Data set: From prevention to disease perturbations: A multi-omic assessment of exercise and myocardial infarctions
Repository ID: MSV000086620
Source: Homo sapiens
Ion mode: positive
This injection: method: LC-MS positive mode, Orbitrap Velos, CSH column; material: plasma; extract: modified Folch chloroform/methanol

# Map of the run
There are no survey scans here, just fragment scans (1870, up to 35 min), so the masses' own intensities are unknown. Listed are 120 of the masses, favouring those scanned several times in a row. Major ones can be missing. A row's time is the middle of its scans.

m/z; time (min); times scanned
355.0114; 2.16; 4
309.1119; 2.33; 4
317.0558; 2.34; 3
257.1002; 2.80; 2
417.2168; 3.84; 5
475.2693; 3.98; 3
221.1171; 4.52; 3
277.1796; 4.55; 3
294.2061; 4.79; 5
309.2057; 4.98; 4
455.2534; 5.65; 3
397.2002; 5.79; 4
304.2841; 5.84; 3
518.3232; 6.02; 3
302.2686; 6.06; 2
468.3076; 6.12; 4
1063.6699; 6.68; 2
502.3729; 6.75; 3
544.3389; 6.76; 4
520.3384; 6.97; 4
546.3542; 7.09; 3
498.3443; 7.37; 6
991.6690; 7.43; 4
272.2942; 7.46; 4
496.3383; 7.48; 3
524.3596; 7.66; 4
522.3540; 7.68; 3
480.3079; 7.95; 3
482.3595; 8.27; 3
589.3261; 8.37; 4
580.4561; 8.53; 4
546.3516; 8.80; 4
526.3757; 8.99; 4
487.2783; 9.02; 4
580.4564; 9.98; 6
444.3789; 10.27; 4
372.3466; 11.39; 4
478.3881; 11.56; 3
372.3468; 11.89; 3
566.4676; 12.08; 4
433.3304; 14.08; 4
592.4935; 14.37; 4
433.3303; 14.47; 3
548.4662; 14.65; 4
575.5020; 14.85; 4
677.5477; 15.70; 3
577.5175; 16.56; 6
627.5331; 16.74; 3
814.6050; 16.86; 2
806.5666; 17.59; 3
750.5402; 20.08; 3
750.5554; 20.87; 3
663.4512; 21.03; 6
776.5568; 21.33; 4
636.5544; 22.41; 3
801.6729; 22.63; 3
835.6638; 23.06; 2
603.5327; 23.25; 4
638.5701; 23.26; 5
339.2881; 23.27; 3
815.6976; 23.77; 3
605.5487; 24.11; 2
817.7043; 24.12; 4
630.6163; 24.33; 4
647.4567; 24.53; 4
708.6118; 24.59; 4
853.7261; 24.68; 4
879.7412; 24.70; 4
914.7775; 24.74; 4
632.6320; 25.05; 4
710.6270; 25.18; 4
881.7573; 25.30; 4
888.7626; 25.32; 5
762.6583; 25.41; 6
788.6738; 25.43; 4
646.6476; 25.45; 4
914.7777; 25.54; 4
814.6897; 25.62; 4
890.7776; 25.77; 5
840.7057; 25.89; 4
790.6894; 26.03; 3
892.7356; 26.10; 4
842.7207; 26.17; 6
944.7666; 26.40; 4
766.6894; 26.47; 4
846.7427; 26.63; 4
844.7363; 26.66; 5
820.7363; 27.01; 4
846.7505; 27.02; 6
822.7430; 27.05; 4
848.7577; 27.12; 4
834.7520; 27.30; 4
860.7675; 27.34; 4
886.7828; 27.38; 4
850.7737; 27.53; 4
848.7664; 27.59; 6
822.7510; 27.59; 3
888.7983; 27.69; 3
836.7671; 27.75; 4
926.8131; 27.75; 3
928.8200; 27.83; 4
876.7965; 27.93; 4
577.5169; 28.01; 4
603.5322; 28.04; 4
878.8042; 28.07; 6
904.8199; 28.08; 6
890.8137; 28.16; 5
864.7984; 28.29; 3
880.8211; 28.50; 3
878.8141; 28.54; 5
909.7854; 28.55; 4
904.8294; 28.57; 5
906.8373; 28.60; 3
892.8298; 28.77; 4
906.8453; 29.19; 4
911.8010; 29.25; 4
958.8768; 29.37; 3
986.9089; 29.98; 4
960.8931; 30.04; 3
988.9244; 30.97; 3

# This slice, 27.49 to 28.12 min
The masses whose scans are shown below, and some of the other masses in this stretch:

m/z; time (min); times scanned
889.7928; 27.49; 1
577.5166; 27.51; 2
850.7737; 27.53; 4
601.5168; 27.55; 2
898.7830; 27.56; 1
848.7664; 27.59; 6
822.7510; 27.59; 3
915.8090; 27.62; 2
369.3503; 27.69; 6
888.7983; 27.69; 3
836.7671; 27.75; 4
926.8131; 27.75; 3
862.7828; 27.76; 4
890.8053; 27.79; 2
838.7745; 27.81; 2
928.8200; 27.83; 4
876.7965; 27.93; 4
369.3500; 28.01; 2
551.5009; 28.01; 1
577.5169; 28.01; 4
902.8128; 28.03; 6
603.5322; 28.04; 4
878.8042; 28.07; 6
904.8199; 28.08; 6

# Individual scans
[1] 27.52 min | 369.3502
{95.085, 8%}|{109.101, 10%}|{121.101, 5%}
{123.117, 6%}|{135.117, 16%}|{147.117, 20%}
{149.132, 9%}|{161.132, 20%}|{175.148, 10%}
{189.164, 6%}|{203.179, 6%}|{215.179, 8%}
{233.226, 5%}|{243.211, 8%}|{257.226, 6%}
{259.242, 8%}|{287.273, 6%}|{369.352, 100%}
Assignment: Ion formula C27H45+; adduct and structure open. Likely class: Steroids and steroid derivatives.
Assigned peaks: 369.352: C27H45+ precursor; 287.273: C21H35+; 259.242: C19H31+; 257.226: C19H29+; 243.211: C18H27+; 233.226: C17H29+; 215.179: C16H23+; 203.179: C15H23+; 189.164: C14H21+; 175.148: C13H19+; 161.132: C12H17+; 149.132: C11H17+; 147.117: C11H15+; 135.117: C10H15+; 123.117: C9H15+; 121.101: C9H13+; 109.101: C8H13+; 95.085: C7H11+

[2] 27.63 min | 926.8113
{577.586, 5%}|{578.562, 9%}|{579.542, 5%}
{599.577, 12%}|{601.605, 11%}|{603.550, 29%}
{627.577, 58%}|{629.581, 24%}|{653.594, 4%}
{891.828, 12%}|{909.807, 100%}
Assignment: Ion formula C59H108NO6+; adduct and structure open. This scan alone may not settle the call.

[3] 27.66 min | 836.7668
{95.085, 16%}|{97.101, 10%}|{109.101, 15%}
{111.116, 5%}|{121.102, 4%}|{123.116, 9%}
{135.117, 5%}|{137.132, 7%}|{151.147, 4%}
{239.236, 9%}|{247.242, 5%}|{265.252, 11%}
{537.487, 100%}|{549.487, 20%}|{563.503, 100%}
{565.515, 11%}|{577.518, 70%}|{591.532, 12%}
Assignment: Lipid: TG 49:1 (C52H98O6, [M+NH4]+). Only the total of carbons and double bonds is known.
Assigned peaks: 591.532: C38H71O4+; 577.518: C37H69O4+; 563.503: C36H67O4+; 549.487: C35H65O4+; 537.487: C34H65O4+; 265.252: C18H33O+; 247.242: C18H31+; 239.236: C16H31O+; 137.132: C10H17+; 135.117: C10H15+; 123.116: C9H15+; 121.102: C9H13+; 111.116: C8H15+; 109.101: C8H13+; 97.101: C7H13+; 95.085: C7H11+

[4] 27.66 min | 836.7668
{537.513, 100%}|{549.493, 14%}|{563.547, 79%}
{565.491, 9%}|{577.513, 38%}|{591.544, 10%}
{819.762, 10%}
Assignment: Best ion formula, uncertain: C52H102NO6+. This scan alone may not settle the call.

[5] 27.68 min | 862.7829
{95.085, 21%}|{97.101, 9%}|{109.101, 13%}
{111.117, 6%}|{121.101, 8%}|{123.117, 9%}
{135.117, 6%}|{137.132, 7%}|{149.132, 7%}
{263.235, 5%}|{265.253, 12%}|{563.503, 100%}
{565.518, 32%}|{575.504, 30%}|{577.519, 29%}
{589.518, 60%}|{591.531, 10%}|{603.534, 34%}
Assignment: triacylglycerol; TG 51:2; C54H100O6; [M+NH4]+.
Assigned peaks: 603.534: C39H71O4+; 589.518: C38H69O4+; 577.519: C37H69O4+; 575.504: C37H67O4+; 565.518: C36H69O4+; 563.503: C36H67O4+; 265.253: C18H33O+; 149.132: C11H17+; 137.132: C10H17+; 135.117: C10H15+; 123.117: C9H15+; 121.101: C9H13+; 111.117: C8H15+; 109.101: C8H13+; 97.101: C7H13+; 95.085: C7H11+

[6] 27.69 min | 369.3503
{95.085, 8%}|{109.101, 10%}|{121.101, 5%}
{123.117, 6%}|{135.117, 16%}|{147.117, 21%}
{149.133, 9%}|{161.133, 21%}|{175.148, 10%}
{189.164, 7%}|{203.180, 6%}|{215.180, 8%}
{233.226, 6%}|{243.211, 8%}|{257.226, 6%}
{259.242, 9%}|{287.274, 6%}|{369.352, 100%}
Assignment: Ion formula C27H45+; adduct and structure open. Likely class: Steroids and steroid derivatives.
Assigned peaks: 369.352: C27H45+ precursor; 287.274: C21H35+; 259.242: C19H31+; 257.226: C19H29+; 243.211: C18H27+; 233.226: C17H29+; 215.180: C16H23+; 203.180: C15H23+; 189.164: C14H21+; 175.148: C13H19+; 161.133: C12H17+; 149.133: C11H17+; 147.117: C11H15+; 135.117: C10H15+; 123.117: C9H15+; 121.101: C9H13+; 109.101: C8H13+; 95.085: C7H11+

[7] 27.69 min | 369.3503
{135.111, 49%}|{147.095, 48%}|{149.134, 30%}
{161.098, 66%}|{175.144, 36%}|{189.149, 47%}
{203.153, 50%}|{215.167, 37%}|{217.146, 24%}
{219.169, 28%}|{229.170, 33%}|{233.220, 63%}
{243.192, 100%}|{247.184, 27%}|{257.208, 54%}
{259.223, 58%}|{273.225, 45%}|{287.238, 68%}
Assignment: Ion formula C27H45+; adduct and structure open. This scan alone may not settle the call. Some main peaks are unassigned, so the spectrum may be mixed.

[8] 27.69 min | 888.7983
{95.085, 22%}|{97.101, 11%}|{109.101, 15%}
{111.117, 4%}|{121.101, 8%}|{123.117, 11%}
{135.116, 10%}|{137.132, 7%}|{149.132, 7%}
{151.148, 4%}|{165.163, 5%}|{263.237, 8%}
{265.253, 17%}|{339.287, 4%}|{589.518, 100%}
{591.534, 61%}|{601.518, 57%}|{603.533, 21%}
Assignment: Level 3: TG 53:3 | C56H102O6 | [M+NH4]+.
Assigned peaks: 603.533: C39H71O4+; 601.518: C39H69O4+; 591.534: C38H71O4+; 589.518: C38H69O4+; 265.253: C18H33O+; 263.237: C18H31O+; 165.163: C12H21+; 151.148: C11H19+; 149.132: C11H17+; 137.132: C10H17+; 135.116: C10H15+; 123.117: C9H15+; 121.101: C9H13+; 111.117: C8H15+; 109.101: C8H13+; 97.101: C7H13+; 95.085: C7H11+

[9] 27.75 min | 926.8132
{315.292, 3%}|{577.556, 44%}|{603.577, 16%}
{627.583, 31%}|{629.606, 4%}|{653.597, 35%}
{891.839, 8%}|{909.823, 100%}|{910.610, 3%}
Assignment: Best ion formula, uncertain: C59H108NO6+. This scan alone may not settle the call.

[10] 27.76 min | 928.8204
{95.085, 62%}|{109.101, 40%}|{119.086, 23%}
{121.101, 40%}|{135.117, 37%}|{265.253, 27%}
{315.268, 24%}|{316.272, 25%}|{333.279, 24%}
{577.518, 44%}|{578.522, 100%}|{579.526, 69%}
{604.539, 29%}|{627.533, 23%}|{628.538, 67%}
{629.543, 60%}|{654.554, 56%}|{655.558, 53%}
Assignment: Ion formula C59H108NO6+; adduct and structure open. Likely class: Glycerolipids. What was isolated is the M+2 isotope of that ion.

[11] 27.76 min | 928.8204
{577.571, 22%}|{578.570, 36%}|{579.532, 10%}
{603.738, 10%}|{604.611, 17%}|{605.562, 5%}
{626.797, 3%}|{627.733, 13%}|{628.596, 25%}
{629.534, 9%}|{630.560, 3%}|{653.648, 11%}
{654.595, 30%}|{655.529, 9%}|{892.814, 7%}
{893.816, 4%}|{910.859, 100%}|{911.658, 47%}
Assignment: Best ion formula, uncertain: C59H108NO6+. What was isolated is the M+2 isotope of that ion.

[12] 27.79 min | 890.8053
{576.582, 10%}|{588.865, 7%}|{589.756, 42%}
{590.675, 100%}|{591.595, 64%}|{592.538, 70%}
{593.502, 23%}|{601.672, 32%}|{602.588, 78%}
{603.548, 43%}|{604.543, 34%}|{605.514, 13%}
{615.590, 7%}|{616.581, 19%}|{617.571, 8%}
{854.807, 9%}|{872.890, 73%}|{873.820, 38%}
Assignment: Best ion formula, uncertain: C56H106NO6+. What was isolated is the M+2 isotope of that ion.

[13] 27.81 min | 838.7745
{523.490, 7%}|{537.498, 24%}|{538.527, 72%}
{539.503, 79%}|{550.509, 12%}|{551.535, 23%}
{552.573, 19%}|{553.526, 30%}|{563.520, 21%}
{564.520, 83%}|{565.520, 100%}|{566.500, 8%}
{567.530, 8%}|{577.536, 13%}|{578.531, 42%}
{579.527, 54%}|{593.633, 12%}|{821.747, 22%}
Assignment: Ion formula C52H102NO6+; adduct and structure open. What was isolated is the M+2 isotope of that ion.

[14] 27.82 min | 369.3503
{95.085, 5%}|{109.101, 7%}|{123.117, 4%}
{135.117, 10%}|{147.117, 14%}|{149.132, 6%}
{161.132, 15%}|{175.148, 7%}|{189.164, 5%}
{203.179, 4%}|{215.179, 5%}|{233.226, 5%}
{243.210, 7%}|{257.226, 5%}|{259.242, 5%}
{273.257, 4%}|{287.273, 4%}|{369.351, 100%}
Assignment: Ion formula C27H45+; adduct and structure open. Likely class: Steroids and steroid derivatives.
Assigned peaks: 369.351: C27H45+ precursor; 287.273: C21H35+; 273.257: C20H33+; 259.242: C19H31+; 257.226: C19H29+; 243.210: C18H27+; 233.226: C17H29+; 215.179: C16H23+; 203.179: C15H23+; 189.164: C14H21+; 175.148: C13H19+; 161.132: C12H17+; 149.132: C11H17+; 147.117: C11H15+; 135.117: C10H15+; 123.117: C9H15+; 109.101: C8H13+; 95.085: C7H11+

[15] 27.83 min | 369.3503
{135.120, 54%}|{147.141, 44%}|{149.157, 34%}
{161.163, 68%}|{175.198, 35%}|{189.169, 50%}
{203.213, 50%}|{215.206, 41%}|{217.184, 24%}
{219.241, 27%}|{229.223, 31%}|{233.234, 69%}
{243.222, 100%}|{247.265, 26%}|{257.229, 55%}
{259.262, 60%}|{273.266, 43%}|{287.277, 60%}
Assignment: Ion formula C27H45+; adduct and structure open. This scan alone may not settle the call. Some main peaks are unassigned, so the spectrum may be mixed.

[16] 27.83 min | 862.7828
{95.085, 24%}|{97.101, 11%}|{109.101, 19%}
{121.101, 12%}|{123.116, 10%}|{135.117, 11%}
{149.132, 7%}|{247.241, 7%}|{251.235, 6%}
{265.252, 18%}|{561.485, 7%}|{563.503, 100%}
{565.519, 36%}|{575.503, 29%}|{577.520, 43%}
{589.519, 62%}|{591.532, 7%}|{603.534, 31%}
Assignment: Lipid: TG 51:2 (C54H100O6, [M+NH4]+). Sum composition; the individual chains are not resolved.
Assigned peaks: 603.534: C39H71O4+; 591.532: C38H71O4+; 589.519: C38H69O4+; 577.520: C37H69O4+; 575.503: C37H67O4+; 565.519: C36H69O4+; 563.503: C36H67O4+; 561.485: C36H65O4+; 265.252: C18H33O+; 247.241: C18H31+; 149.132: C11H17+; 135.117: C10H15+; 123.116: C9H15+; 121.101: C9H13+; 109.101: C8H13+; 97.101: C7H13+; 95.085: C7H11+

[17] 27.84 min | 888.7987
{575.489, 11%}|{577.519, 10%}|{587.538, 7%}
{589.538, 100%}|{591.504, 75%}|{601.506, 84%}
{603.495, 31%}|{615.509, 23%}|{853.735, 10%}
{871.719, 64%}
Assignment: Ion formula C56H106NO6+; adduct and structure open. Likely class: Glycerolipids.
Assigned peaks: 603.495: C38H67O5+; 601.506: C38H67NO4+•; 589.538: C35H73O6+; 587.538: C39H71O3+; 577.519: C37H69O4+; 575.489: C36H65NO4+•

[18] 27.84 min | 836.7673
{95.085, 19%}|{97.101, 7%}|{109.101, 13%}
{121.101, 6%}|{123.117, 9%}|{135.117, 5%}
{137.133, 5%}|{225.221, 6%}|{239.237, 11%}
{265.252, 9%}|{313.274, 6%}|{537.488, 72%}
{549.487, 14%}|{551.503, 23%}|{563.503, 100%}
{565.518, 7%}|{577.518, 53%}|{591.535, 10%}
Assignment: Lipid: TG 49:1 (C52H98O6, [M+NH4]+). Only the total of carbons and double bonds is known.
Assigned peaks: 591.535: C38H71O4+; 577.518: C37H69O4+; 565.518: C36H69O4+; 563.503: C36H67O4+; 551.503: C35H67O4+; 549.487: C35H65O4+; 537.488: C34H65O4+; 313.274: C19H37O3+; 265.252: C18H33O+; 239.237: C16H31O+; 225.221: C15H29O+; 137.133: C10H17+; 135.117: C10H15+; 123.117: C9H15+; 121.101: C9H13+; 109.101: C8H13+; 97.101: C7H13+; 95.085: C7H11+

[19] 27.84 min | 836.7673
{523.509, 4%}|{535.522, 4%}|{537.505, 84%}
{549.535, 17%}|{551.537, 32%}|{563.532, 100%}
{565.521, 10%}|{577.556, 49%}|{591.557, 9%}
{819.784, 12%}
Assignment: Best ion formula, uncertain: C52H102NO6+.

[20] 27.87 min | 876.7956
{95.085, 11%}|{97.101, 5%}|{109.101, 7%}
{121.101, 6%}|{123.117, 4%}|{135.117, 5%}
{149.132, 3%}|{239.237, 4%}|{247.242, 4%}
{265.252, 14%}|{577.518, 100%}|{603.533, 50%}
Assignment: Lipid: TG 52:2 (C55H102O6, [M+NH4]+).
Assigned peaks: 603.533: C39H71O4+; 577.518: C37H69O4+; 265.252: C18H33O+; 247.242: C18H31+; 239.237: C16H31O+; 135.117: C10H15+; 123.117: C9H15+; 121.101: C9H13+; 109.101: C8H13+; 97.101: C7H13+; 95.085: C7H11+

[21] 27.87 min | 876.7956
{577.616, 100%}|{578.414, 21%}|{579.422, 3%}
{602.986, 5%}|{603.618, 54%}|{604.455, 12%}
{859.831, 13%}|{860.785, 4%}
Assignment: Ion formula C55H106NO6+; adduct and structure open. This scan alone may not settle the call.

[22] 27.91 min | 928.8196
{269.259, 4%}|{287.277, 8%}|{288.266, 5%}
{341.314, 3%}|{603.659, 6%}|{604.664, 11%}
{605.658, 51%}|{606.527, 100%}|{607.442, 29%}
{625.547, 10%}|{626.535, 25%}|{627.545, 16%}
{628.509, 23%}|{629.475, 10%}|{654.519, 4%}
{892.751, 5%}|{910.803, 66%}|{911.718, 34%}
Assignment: Ion formula C59H108NO6+; adduct and structure open. What was isolated is the M+2 isotope of that ion.

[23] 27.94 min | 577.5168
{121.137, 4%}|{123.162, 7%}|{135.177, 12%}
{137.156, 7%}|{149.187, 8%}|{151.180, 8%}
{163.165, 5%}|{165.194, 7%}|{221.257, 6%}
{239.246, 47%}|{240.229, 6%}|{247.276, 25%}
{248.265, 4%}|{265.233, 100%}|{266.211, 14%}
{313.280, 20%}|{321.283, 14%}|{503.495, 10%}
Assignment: Ion formula C37H69O4+; adduct and structure open. This scan alone may not settle the call. Some main peaks are unassigned, so the spectrum may be mixed.

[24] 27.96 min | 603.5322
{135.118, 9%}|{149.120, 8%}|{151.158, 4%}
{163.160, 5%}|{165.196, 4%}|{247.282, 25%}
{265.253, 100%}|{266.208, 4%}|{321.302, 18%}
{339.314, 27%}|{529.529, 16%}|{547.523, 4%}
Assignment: Best ion formula, uncertain: C39H71O4+.
Assigned peaks: 265.253: C18H33O+

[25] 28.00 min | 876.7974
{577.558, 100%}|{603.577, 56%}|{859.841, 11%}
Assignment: Ion formula C55H106NO6+; adduct and structure open. This scan alone may not settle the call.

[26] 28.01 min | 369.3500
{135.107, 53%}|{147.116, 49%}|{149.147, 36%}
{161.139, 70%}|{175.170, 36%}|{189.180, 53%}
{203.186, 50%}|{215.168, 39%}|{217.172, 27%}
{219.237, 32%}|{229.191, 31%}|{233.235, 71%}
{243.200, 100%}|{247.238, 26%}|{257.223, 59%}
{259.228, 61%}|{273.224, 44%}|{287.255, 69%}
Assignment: Best ion formula, uncertain: C27H45+. This scan alone may not settle the call. Some main peaks are unassigned, so the spectrum may be mixed.

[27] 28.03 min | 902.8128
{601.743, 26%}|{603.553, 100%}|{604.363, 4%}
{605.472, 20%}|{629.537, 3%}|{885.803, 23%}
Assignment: Best ion formula, uncertain: C57H108NO6+.
Assigned peaks: 603.553: C36H75O6+

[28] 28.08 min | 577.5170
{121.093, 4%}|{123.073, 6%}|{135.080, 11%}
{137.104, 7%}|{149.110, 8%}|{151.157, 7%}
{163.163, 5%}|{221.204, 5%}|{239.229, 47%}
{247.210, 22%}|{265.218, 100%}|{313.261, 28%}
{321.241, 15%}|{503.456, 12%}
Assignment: Best ion formula, uncertain: C37H69O4+. This scan alone may not settle the call.

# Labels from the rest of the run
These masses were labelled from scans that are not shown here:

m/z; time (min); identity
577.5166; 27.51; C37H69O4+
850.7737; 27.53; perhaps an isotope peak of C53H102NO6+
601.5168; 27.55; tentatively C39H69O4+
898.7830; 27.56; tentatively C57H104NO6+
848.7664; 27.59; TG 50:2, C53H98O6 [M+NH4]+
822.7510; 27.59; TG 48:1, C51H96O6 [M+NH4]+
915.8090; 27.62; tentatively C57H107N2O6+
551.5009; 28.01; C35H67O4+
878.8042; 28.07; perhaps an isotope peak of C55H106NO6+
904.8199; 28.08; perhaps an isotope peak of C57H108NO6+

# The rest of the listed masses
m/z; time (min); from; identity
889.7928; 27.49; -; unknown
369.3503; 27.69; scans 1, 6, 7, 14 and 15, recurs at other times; C27H45+ (perhaps background, or a peak's tail)
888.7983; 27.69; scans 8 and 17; TG 53:3, C56H102O6 [M+NH4]+
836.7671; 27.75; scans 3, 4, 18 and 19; TG 49:1, C52H98O6 [M+NH4]+
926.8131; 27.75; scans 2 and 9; probably C59H108NO6+
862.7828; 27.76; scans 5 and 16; TG 51:2, C54H100O6 [M+NH4]+
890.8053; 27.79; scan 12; perhaps an isotope peak of C56H106NO6+
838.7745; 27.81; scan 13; perhaps an isotope peak of C52H102NO6+
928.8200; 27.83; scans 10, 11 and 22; perhaps an isotope peak of C59H108NO6+
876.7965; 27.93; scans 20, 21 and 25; TG 52:2, C55H102O6 [M+NH4]+
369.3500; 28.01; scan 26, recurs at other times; tentatively C27H45+ (the spectrum may be mixed) (perhaps background, or a peak's tail)
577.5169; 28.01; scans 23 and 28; probably C37H69O4+ (the spectrum may be mixed)
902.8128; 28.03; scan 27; tentatively C57H108NO6+
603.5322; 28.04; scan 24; tentatively C39H71O4+